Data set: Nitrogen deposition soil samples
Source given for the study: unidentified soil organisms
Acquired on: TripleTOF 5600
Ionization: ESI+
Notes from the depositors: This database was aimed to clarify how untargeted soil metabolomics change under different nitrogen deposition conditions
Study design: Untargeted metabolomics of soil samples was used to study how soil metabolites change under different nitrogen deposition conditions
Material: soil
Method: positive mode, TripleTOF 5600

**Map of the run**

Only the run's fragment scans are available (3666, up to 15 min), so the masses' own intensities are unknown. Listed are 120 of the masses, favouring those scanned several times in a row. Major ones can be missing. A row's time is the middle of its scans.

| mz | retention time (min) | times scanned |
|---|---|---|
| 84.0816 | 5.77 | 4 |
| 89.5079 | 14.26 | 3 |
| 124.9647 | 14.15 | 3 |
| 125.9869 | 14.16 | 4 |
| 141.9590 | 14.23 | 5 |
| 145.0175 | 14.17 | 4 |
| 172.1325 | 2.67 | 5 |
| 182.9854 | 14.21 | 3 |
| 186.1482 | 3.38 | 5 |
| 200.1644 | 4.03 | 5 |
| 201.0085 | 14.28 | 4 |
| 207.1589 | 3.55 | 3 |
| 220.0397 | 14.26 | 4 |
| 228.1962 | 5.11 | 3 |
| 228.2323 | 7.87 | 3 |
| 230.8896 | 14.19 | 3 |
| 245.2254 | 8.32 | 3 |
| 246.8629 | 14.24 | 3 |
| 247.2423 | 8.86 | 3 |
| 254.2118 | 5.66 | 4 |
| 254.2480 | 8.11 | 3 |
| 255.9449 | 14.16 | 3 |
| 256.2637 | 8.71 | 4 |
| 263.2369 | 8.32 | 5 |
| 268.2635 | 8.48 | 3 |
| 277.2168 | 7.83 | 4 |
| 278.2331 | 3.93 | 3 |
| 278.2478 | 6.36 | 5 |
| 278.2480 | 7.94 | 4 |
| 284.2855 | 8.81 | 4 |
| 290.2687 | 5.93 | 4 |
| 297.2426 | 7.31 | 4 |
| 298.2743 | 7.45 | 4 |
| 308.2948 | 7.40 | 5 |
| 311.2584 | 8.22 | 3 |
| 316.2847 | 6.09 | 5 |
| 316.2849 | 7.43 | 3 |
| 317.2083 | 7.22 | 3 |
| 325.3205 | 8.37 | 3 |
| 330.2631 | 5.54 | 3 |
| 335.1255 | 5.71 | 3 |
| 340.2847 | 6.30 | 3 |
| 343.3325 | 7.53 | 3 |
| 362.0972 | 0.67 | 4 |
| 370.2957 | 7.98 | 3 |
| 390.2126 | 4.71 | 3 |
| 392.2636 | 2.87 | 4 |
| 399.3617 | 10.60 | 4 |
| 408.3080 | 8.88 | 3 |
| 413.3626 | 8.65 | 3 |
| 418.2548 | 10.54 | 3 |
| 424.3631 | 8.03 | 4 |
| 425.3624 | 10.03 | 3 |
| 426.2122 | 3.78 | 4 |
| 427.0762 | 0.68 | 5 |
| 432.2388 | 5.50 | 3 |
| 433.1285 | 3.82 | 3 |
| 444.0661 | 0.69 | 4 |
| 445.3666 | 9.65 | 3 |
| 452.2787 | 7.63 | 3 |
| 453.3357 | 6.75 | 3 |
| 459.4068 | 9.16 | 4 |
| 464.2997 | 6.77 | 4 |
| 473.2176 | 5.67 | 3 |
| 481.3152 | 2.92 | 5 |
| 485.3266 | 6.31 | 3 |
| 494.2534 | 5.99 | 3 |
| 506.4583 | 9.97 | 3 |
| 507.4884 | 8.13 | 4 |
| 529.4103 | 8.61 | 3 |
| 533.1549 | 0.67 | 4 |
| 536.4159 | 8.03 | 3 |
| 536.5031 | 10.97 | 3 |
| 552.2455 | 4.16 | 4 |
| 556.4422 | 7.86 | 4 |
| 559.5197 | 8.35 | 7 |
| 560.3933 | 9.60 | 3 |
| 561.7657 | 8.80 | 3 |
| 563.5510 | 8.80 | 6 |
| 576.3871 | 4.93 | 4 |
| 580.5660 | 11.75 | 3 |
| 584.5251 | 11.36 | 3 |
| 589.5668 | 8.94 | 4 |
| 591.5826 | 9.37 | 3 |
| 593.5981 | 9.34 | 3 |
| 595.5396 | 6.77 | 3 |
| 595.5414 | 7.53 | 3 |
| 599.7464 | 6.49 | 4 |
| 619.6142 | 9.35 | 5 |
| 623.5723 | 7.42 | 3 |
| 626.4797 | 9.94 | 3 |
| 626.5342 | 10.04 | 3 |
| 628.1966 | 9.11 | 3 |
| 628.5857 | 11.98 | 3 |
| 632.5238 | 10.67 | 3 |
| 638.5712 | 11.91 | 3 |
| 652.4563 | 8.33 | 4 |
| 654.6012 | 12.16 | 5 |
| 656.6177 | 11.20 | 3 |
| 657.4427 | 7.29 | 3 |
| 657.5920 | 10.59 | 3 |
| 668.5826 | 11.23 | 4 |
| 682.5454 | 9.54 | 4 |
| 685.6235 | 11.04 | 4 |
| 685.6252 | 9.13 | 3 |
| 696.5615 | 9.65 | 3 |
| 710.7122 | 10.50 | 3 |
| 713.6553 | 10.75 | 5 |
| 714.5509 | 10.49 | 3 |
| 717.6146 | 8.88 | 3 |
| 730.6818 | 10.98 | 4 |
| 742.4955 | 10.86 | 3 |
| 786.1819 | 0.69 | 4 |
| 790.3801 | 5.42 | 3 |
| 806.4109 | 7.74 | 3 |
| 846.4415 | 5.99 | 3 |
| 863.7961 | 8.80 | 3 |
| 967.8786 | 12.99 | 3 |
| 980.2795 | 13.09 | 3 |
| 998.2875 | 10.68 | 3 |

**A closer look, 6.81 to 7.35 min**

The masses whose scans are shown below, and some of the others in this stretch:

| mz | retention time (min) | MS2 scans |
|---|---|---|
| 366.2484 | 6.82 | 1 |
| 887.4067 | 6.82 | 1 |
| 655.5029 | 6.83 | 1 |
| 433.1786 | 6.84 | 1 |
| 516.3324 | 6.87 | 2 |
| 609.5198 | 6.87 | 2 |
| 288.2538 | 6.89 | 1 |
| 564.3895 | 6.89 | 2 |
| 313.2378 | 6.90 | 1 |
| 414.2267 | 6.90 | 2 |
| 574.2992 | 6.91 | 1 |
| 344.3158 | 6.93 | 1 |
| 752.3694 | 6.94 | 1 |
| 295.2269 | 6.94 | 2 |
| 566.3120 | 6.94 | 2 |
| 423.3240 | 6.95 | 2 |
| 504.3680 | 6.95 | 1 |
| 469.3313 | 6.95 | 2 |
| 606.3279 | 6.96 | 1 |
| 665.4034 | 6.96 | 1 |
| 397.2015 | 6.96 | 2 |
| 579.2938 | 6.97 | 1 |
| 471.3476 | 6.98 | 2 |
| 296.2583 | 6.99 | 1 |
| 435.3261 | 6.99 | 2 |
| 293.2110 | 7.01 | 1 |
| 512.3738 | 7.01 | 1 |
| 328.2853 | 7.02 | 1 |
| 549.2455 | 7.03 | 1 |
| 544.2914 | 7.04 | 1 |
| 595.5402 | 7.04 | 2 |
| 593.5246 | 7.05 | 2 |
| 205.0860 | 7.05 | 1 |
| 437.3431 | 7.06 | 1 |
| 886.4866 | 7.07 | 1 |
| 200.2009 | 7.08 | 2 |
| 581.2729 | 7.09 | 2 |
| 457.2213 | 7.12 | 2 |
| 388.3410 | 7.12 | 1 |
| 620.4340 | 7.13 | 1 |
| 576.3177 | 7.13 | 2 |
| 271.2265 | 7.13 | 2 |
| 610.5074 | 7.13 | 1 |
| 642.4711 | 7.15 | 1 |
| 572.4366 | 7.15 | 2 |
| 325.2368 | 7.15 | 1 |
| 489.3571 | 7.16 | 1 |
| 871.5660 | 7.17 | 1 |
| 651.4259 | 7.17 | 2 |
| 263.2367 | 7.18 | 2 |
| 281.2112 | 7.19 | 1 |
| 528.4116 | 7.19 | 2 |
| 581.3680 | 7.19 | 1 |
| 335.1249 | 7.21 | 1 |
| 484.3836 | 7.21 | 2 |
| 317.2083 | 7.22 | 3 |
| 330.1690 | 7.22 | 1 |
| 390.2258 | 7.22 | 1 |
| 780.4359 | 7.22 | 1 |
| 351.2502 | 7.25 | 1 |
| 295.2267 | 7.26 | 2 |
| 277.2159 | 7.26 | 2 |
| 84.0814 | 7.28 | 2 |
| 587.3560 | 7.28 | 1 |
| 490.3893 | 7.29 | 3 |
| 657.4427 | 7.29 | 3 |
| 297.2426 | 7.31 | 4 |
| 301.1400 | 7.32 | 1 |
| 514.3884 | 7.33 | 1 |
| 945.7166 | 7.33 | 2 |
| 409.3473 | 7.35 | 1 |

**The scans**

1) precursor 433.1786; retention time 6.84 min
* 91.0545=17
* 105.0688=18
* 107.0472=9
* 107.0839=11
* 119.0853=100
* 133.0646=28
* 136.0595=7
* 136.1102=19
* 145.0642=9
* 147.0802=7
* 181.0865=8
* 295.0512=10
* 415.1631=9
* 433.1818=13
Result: Low-mass fragments fit 119.0853 C9H11+, 91.0545 C7H7+. Often a marker: 91.0545 (benzyl or tropylium); isomers are possible. No confident formula. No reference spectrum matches.

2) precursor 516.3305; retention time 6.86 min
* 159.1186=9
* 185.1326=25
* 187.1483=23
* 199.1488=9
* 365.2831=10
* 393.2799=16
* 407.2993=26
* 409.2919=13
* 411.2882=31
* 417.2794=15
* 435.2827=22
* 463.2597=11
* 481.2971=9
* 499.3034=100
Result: Tentative composition C30H46NO6+. Estimated probability 0.57.
Peaks: 499.3034: C30H43O6+; 481.2971: C30H41O5+; 417.2794: C29H37O2+; 411.2882: C27H39O3+; 409.2919: C24H41O5+; 393.2799: C27H37O2+; 365.2831: C26H37O+; 199.1488: C15H19+; 187.1483: C14H19+; 185.1326: C14H17+

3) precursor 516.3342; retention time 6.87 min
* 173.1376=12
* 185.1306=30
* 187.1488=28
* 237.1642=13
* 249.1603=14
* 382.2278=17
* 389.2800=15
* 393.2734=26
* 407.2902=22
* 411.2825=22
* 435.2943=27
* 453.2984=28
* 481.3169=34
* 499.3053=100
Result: Losses from the precursor: NH3 to 499.3053. No confident formula. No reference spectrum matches.

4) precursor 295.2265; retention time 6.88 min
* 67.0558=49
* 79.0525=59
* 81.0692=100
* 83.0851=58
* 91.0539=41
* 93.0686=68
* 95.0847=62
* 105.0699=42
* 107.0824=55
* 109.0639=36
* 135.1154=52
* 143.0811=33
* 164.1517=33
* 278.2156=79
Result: The ion is C18H31O3+.

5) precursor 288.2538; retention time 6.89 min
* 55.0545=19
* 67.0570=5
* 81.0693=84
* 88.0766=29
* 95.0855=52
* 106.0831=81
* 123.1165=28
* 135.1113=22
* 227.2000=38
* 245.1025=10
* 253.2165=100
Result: The ion is C16H34NO3+. Estimated probability 1.00. Class: Fatty Acyls.
Peaks: 253.2165: C16H29O2+; 227.2000: C14H27O2+; 123.1165: C9H15+; 95.0855: C7H11+; 81.0693: C6H9+; 55.0545: C4H7+

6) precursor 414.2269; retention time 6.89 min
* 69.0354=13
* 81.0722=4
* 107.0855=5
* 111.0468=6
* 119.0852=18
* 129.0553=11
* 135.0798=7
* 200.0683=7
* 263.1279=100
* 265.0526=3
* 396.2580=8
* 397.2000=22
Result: C24H32NO5+; most likely C24H28O5 as [M+NH4]+. No structure assigned. Estimated probability 0.95.
Peaks: 397.2000: C24H29O5+; 263.1279: C15H19O4+; 135.0798: C9H11O+; 129.0553: C6H9O3+; 119.0852: C9H11+; 107.0855: C8H11+

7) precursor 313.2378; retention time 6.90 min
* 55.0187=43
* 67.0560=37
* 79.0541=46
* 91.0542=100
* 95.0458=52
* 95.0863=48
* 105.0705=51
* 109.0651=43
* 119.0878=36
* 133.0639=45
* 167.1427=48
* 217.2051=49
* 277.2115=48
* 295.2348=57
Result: The ion is C18H33O4+. Estimated probability 0.94. Class: Fatty Acyls.
Peaks: 167.1427: C11H19O+; 133.0639: C9H9O+; 109.0651: C7H9O+; 105.0705: C8H9+; 95.0863: C7H11+; 91.0542: C7H7+; 79.0541: C6H7+; 55.0187: C3H3O+

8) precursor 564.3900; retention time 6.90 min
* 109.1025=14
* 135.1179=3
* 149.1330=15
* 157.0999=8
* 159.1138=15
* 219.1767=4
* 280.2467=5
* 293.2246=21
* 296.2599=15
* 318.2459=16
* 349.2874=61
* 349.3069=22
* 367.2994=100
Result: Tentative composition C32H54NO7+. This scan alone may not settle the call. Estimated probability 0.77.
Peaks: 367.2994: C26H39O+; 296.2599: C18H34NO2+; 293.2246: C22H29+; 149.1330: C11H17+

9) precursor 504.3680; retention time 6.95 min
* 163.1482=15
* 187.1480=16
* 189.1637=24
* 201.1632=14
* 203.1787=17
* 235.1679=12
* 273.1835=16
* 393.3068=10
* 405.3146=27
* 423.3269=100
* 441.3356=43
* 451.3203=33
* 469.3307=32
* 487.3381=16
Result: The ion is C30H50NO5+. Estimated probability 0.99.
Peaks: 487.3381: C30H47O5+; 469.3307: C30H45O4+; 451.3203: C30H43O3+; 441.3356: C29H45O3+; 423.3269: C29H43O2+; 405.3146: C29H41O+; 273.1835: C18H25O2+; 235.1679: C15H23O2+; 203.1787: C15H23+; 201.1632: C15H21+; 189.1637: C14H21+; 187.1480: C14H19+; 163.1482: C12H19+

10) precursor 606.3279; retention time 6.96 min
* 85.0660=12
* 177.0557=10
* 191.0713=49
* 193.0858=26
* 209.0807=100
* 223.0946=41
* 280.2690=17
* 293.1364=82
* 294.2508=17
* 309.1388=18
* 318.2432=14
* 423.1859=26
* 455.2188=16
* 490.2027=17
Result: The ion is C32H48NO10+. Estimated probability 0.95.
Peaks: 423.1859: C21H29NO8+•; 318.2432: C20H32NO2+; 293.1364: C16H21O5+; 209.0807: C11H13O4+; 193.0858: C11H13O3+; 191.0713: C11H11O3+; 177.0557: C10H9O3+; 85.0660: C5H9O+

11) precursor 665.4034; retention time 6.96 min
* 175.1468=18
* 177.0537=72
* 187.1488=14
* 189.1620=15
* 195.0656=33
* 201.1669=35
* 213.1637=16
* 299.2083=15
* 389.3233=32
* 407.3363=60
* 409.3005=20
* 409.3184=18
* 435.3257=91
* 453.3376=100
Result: C40H57O8+; most likely C40H56O8 as [M+H]+. No structure assigned. Estimated probability 0.93. Class: Prenol lipids.
Peaks: 453.3376: C30H45O3+; 435.3257: C30H43O2+; 409.3184: C21H45O7+; 407.3363: C22H47O6+; 389.3233: C22H45O5+; 213.1637: C16H21+; 195.0656: C10H11O4+; 187.1488: C14H19+; 177.0537: C10H9O3+; 175.1468: C13H19+
Structure candidates for C40H56O8 [M+H]+, most likely first: 3-O-trans-Feruloyleuscaphic acid, COc1cc(C=CC(=O)OC2C(O)CC3(C)C(CCC4(C)C3CC=C3C5C(C(=O)O)(CCC(C)C5(C)O)CCC34C)C2(C)C)ccc1O, p=8%; COc1cc(C=CC(=O)OCC2(C)C(O)CCC3(C)C2CCC2(C)C3CC=C3C4C(C(=O)O)(CCC(C)C4(C)O)CCC32C)ccc1O, p=4%; other, p=88%

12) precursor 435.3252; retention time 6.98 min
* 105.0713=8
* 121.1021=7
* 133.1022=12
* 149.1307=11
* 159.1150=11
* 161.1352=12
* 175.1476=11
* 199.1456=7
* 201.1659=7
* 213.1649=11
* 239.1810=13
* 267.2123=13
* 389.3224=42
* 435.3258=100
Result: The ion is C30H43O2+. Estimated probability 0.94.
Peaks: 435.3258: precursor; 389.3224: C29H41+; 267.2123: C20H27+; 239.1810: C18H23+; 213.1649: C16H21+; 175.1476: C13H19+; 133.1022: C10H13+; 121.1021: C9H13+

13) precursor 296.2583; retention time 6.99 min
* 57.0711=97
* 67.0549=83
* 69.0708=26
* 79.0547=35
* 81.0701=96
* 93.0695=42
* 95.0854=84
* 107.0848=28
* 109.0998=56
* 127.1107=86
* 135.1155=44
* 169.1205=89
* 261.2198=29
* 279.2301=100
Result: The ion is C18H34NO2+. Estimated probability 0.99.
Peaks: 279.2301: C18H31O2+; 261.2198: C18H29O+; 127.1107: C8H15O+; 107.0848: C8H11+; 95.0854: C7H11+; 93.0695: C7H9+; 81.0701: C6H9+; 79.0547: C6H7+; 69.0708: C5H9+; 67.0549: C5H7+; 57.0711: C4H9+

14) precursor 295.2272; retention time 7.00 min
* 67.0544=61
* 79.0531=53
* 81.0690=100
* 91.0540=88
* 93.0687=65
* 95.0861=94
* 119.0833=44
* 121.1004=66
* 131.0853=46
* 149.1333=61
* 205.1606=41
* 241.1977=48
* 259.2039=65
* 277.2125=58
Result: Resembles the [M+H]+ spectrum of FA 18:3 (m/z 279.2319); the precursor differs by +O. Formula C18H30O3, [M+H]+. The link is tentative.
Peaks: 259.2039: C18H27O+; 149.1333: C11H17+; 131.0853: C10H11+; 121.1004: C9H13+; 95.0861: C7H11+; 93.0687: C7H9+; 91.0540: C7H7+; 81.0690: C6H9+; 79.0531: C6H7+; 67.0544: C5H7+

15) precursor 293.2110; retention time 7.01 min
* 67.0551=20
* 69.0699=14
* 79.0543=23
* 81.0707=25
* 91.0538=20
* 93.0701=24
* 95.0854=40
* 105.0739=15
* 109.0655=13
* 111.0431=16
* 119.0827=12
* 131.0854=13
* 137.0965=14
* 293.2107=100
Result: The ion is C18H29O3+. Estimated probability 1.00. Class: Fatty Acyls.
Peaks: 293.2107: precursor; 137.0965: C9H13O+; 131.0854: C10H11+; 111.0431: C6H7O2+; 109.0655: C7H9O+; 95.0854: C7H11+; 93.0701: C7H9+; 91.0538: C7H7+; 81.0707: C6H9+; 79.0543: C6H7+; 69.0699: C5H9+; 67.0551: C5H7+

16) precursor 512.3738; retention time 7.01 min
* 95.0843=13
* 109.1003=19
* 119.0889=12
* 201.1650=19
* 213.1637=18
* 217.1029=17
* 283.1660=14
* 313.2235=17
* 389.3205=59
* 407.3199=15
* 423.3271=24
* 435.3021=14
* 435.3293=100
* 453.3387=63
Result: Tentative composition C32H50NO4+. Estimated probability 0.68.
Peaks: 453.3387: C30H45O3+; 423.3271: C29H43O2+; 407.3199: C28H41NO+•; 389.3205: C29H41+; 213.1637: C16H21+; 201.1650: C15H21+; 109.1003: C8H13+

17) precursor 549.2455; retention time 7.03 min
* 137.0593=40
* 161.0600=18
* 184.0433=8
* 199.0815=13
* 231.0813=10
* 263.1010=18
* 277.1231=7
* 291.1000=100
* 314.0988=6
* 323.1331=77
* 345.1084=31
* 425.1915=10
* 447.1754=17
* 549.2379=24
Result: [M+Na]+ of C30H38O8, probably COc1cc(C2Oc3c(OC)cc(C=CCOC(=O)CC(C)C)cc3C2COC(=O)CC(C)C)ccc1O. Estimated probability 0.72. Class: 2-arylbenzofuran flavonoids.
Peaks: 447.1754: C25H28NaO6+; 425.1915: C23H30NaO6+; 345.1084: C20H18NaO4+; 277.1231: C19H17O2+; 231.0813: C17H11O+; 199.0815: C6H15O7+; 161.0600: C10H9O2+; 137.0593: C8H9O2+
Structure candidates for C30H38O8 [M+Na]+, most likely first: COc1cc(C2Oc3c(OC)cc(C=CCOC(=O)CC(C)C)cc3C2COC(=O)CC(C)C)ccc1O, p=72%; other, p=28%

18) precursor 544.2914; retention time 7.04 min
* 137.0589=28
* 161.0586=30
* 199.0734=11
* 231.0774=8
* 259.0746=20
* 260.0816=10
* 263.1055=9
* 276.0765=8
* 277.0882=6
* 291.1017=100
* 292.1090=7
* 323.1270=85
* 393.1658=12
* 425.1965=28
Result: Comes out with scan 17, and the two masses fit one molecule, C30H38O8, as [M+Na]+ there and [M+NH4]+ here. The ion is then C30H42NO8+.
Peaks: 425.1965: C25H29O6+; 323.1270: C20H19O4+; 291.1017: C19H15O3+; 263.1055: C18H15O2+; 259.0746: C18H11O2+; 161.0586: C10H9O2+; 137.0589: C8H9O2+
Structure candidates for C30H38O8 [M+NH4]+, most likely first: COc1cc(C2Oc3c(OC)cc(C=CCOC(=O)CC(C)C)cc3C2COC(=O)CC(C)C)ccc1O, p=49%; other, p=51%

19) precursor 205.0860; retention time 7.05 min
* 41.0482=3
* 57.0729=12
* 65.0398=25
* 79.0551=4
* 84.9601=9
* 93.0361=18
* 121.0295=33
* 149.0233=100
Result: The ion is C12H13O3+. Estimated probability 1.00. Class: Benzene and substituted derivatives.
Peaks: 149.0233: C8H5O3+; 121.0295: C7H5O2+; 79.0551: C6H7+; 65.0398: C5H5+

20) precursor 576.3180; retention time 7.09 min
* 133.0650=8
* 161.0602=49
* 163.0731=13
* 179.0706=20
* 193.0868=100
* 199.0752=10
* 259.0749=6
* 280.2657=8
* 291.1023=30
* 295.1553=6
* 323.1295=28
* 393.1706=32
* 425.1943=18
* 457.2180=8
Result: C31H46NO9+; most likely C31H42O9 as [M+NH4]+. No structure assigned. Estimated probability 0.99.
Peaks: 295.1553: C16H23O5+; 291.1023: C19H15O3+; 280.2657: C18H34NO+; 259.0749: C18H11O2+; 199.0752: C13H11O2+; 193.0868: C11H13O3+; 179.0706: C10H11O3+; 161.0602: C10H9O2+; 133.0650: C9H9O+
Structure candidates for C31H42O9 [M+NH4]+, most likely first: COc1cc(C(OC)C(COC(=O)CC(C)C)Oc2ccc(C=CCOC(=O)CC(C)C)cc2OC)ccc1O, p=13%; other, p=87%

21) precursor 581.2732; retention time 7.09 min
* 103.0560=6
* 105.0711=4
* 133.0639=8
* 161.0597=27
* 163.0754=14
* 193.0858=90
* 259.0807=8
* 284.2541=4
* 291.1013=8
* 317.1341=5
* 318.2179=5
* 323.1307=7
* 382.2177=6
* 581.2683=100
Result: Comes out with scan 20, and the two masses fit one molecule, C31H42O9, as [M+NH4]+ there and [M+Na]+ here. [M+Na]+ of C31H42O9; best candidate, uncertain: COc1cc(C(OC)C(COC(=O)CC(C)C)Oc2ccc(C=CCOC(=O)CC(C)C)cc2OC)ccc1O. Estimated probability 0.52. Class: Phenols.
Peaks: 581.2683: precursor; 323.1307: C11H24NaO9+; 193.0858: C11H13O3+; 163.0754: C10H11O2+; 161.0597: C10H9O2+; 133.0639: C9H9O+; 105.0711: C8H9+
Structure candidates for C31H42O9 [M+Na]+, most likely first: COc1cc(C(OC)C(COC(=O)CC(C)C)Oc2ccc(C=CCOC(=O)CC(C)C)cc2OC)ccc1O, p=52%; other, p=48%

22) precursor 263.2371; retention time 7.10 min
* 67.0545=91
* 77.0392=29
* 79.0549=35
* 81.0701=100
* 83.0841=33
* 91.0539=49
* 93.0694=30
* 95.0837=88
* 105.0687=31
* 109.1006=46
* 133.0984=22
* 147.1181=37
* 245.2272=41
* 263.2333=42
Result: The ion is C18H31O+. Estimated probability 1.00. Class: Fatty Acyls. Possibly formed in the source.
Peaks: 245.2272: C18H29+; 147.1181: C11H15+; 109.1006: C8H13+; 105.0687: C8H9+; 93.0694: C7H9+; 91.0539: C7H7+; 81.0701: C6H9+; 79.0549: C6H7+; 77.0392: C6H5+; 67.0545: C5H7+

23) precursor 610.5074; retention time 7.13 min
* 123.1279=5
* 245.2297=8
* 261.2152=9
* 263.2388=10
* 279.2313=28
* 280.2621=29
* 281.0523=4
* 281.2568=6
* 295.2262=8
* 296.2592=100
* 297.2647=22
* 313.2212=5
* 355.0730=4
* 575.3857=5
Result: Tentative composition C36H68NO6+. Estimated probability 0.78.
Peaks: 296.2592: C18H34NO2+; 295.2262: C18H31O3+; 280.2621: C18H34NO+; 279.2313: C18H31O2+; 263.2388: C18H31O+

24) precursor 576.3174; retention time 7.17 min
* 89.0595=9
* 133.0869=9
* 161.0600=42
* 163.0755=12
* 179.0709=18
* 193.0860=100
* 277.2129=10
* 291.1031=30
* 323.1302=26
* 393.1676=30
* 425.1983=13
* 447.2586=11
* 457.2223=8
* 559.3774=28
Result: Appears at about the same time as scan 21, and the two masses fit one molecule, C31H42O9, as [M+Na]+ there and [M+NH4]+ here. The ion is then C31H46NO9+.
Peaks: 457.2223: C26H33O7+; 447.2586: C22H39O9+; 291.1031: C19H15O3+; 193.0860: C11H13O3+; 179.0709: C10H11O3+; 163.0755: C10H11O2+; 161.0600: C10H9O2+
Structure candidates for C31H42O9 [M+NH4]+, most likely first: COc1cc(C(OC)C(COC(=O)CC(C)C)Oc2ccc(C=CCOC(=O)CC(C)C)cc2OC)ccc1O, p=13%; other, p=87%

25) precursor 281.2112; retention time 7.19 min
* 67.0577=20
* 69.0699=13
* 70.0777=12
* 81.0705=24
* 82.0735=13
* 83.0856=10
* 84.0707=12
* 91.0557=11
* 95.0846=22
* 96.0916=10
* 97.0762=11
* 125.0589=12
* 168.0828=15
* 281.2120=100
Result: The ion is C17H29O3+.

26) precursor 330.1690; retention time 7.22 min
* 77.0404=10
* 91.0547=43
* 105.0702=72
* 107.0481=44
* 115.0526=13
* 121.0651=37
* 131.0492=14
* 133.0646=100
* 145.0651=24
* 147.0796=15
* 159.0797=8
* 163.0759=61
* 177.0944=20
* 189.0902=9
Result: Level 3: C19H20O4 | [M+NH4]+ | 2,2`-{Methylenebis[(4,1-phenylene)oxymethylene]}bis(oxirane) or isomer | c1cc(OCC2CO2)ccc1Cc1ccc(OCC2CO2)cc1.
Peaks: 189.0902: C12H13O2+; 163.0759: C10H11O2+; 159.0797: C11H11O+; 147.0796: C10H11O+; 145.0651: C10H9O+; 133.0646: C9H9O+; 121.0651: C8H9O+; 107.0481: C7H7O+; 91.0547: C7H7+

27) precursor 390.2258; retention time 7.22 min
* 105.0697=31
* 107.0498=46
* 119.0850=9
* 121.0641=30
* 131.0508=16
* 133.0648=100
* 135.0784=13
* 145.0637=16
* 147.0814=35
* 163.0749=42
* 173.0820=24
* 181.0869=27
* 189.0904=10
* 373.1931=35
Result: The ion is C22H32NO5+. Estimated probability 0.99.
Peaks: 189.0904: C12H13O2+; 181.0869: C10H13O3+; 173.0820: C8H13O4+; 163.0749: C10H11O2+; 147.0814: C10H11O+; 145.0637: C10H9O+; 133.0648: C9H9O+; 121.0641: C8H9O+; 119.0850: C9H11+; 107.0498: C7H7O+; 105.0697: C8H9+

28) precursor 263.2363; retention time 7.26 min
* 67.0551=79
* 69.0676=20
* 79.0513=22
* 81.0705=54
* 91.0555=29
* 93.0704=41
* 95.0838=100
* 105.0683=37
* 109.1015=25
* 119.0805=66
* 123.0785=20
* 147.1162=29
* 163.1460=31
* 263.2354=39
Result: The ion is C18H31O+. This scan alone may not settle the call.

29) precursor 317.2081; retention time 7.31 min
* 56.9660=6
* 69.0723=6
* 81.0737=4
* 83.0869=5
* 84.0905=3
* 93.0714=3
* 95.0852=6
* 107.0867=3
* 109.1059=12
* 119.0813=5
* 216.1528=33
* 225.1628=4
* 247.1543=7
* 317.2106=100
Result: The ion is C18H30NaO3+. Another ion of the same compound would help confirm this.

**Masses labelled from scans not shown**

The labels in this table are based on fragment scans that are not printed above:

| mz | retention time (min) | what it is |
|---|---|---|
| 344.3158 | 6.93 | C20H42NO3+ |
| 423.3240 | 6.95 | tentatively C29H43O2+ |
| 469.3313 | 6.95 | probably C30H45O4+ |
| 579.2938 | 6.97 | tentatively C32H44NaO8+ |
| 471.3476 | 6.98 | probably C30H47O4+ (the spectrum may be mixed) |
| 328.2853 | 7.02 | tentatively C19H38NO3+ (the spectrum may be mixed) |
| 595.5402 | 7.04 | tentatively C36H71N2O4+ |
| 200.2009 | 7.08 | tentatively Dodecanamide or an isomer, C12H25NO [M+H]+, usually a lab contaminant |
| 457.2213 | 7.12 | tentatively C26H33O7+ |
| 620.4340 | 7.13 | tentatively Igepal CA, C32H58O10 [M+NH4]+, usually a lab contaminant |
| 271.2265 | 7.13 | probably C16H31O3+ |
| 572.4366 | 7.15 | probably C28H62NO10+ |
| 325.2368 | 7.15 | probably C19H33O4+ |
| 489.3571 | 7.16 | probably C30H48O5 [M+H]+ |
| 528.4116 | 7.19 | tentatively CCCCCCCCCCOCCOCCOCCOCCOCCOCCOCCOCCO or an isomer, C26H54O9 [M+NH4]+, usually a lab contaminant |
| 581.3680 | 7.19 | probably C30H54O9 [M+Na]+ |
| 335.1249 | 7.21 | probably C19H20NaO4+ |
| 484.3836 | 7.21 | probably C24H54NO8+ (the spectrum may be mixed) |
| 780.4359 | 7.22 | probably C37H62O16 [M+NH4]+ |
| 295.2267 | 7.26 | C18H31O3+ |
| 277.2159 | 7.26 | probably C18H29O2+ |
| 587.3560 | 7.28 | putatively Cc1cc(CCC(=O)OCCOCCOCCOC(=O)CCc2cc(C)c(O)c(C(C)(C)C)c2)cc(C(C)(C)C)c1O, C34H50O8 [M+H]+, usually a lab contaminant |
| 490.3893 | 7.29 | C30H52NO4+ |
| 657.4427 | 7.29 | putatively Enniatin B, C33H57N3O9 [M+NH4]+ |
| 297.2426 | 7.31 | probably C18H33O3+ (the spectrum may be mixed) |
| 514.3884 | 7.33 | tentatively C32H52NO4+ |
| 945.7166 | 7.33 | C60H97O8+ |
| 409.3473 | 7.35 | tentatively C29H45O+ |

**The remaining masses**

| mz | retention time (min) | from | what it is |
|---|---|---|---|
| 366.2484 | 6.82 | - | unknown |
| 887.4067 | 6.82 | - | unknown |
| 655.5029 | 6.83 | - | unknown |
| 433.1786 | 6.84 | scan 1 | unknown |
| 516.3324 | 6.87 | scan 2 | tentatively C30H46NO6+ |
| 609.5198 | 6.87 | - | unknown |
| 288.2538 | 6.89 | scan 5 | C16H34NO3+ |
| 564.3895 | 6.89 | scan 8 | tentatively C32H54NO7+ |
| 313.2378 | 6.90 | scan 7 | C18H33O4+ |
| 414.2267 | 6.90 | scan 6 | probably C24H28O5 [M+NH4]+ |
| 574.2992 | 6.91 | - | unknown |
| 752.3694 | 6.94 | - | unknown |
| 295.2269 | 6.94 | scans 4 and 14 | probably C18H30O3 [M+H]+ |
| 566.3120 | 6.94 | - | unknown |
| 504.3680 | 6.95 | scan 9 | C30H50NO5+ |
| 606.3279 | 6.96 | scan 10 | C32H48NO10+ |
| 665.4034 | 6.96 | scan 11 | probably C40H56O8 [M+H]+ |
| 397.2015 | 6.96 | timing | probably [M+H]+ of the molecule that gives 414.2267 (C24H28O5) |
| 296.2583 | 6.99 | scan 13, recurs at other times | C18H34NO2+ (perhaps background, or a peak's tail) |
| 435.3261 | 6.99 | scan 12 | C30H43O2+ |
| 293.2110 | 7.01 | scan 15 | C18H29O3+ |
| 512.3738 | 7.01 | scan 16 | tentatively C32H50NO4+ |
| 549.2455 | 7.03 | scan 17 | likely COc1cc(C2Oc3c(OC)cc(C=CCOC(=O)CC(C)C)cc3C2COC(=O)CC(C)C)ccc1O, C30H38O8 [M+Na]+ |
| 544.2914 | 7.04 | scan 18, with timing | probably [M+NH4]+ of the molecule that gives 549.2455 (C30H38O8) |
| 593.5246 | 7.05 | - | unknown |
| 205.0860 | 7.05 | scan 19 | C12H13O3+ |
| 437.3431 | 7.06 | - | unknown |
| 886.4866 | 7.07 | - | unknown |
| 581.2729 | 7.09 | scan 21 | tentatively COc1cc(C(OC)C(COC(=O)CC(C)C)Oc2ccc(C=CCOC(=O)CC(C)C)cc2OC)ccc1O, C31H42O9 [M+Na]+ |
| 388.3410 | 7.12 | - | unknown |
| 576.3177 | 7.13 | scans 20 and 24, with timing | probably [M+NH4]+ of the molecule that gives 581.2729 (C31H42O9) |
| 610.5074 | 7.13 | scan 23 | tentatively C36H68NO6+ |
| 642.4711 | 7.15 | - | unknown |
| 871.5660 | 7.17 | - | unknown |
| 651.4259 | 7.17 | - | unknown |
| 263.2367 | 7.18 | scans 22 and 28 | C18H31O+ |
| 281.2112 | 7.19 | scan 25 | probably C17H29O3+ |
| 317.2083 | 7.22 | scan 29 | probably C18H30NaO3+ |
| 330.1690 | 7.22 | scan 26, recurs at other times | tentatively 2,2`-{Methylenebis[(4,1-phenylene)oxymethylene]}bis(oxirane) or an isomer, C19H20O4 [M+NH4]+, usually a lab contaminant (perhaps background, or a peak's tail) |
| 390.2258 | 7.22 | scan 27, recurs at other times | C22H32NO5+ (perhaps background, or a peak's tail) |
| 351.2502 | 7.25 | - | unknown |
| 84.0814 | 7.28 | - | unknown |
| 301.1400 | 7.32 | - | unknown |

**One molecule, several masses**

- At 6.90 min, 2 masses probably come from one molecule, C24H28O5: 414.2267 [M+NH4]+ and 397.2015 [M+H]+.
- At 7.03 min, 2 masses probably come from one molecule, likely COc1cc(C2Oc3c(OC)cc(C=CCOC(=O)CC(C)C)cc3C2COC(=O)CC(C)C)ccc1O (C30H38O8): 549.2455 [M+Na]+ and 544.2914 [M+NH4]+.
- At 7.09 min, 2 masses probably come from one molecule, tentatively COc1cc(C(OC)C(COC(=O)CC(C)C)Oc2ccc(C=CCOC(=O)CC(C)C)cc2OC)ccc1O (C31H42O9): 581.2729 [M+Na]+ and 576.3177 [M+NH4]+.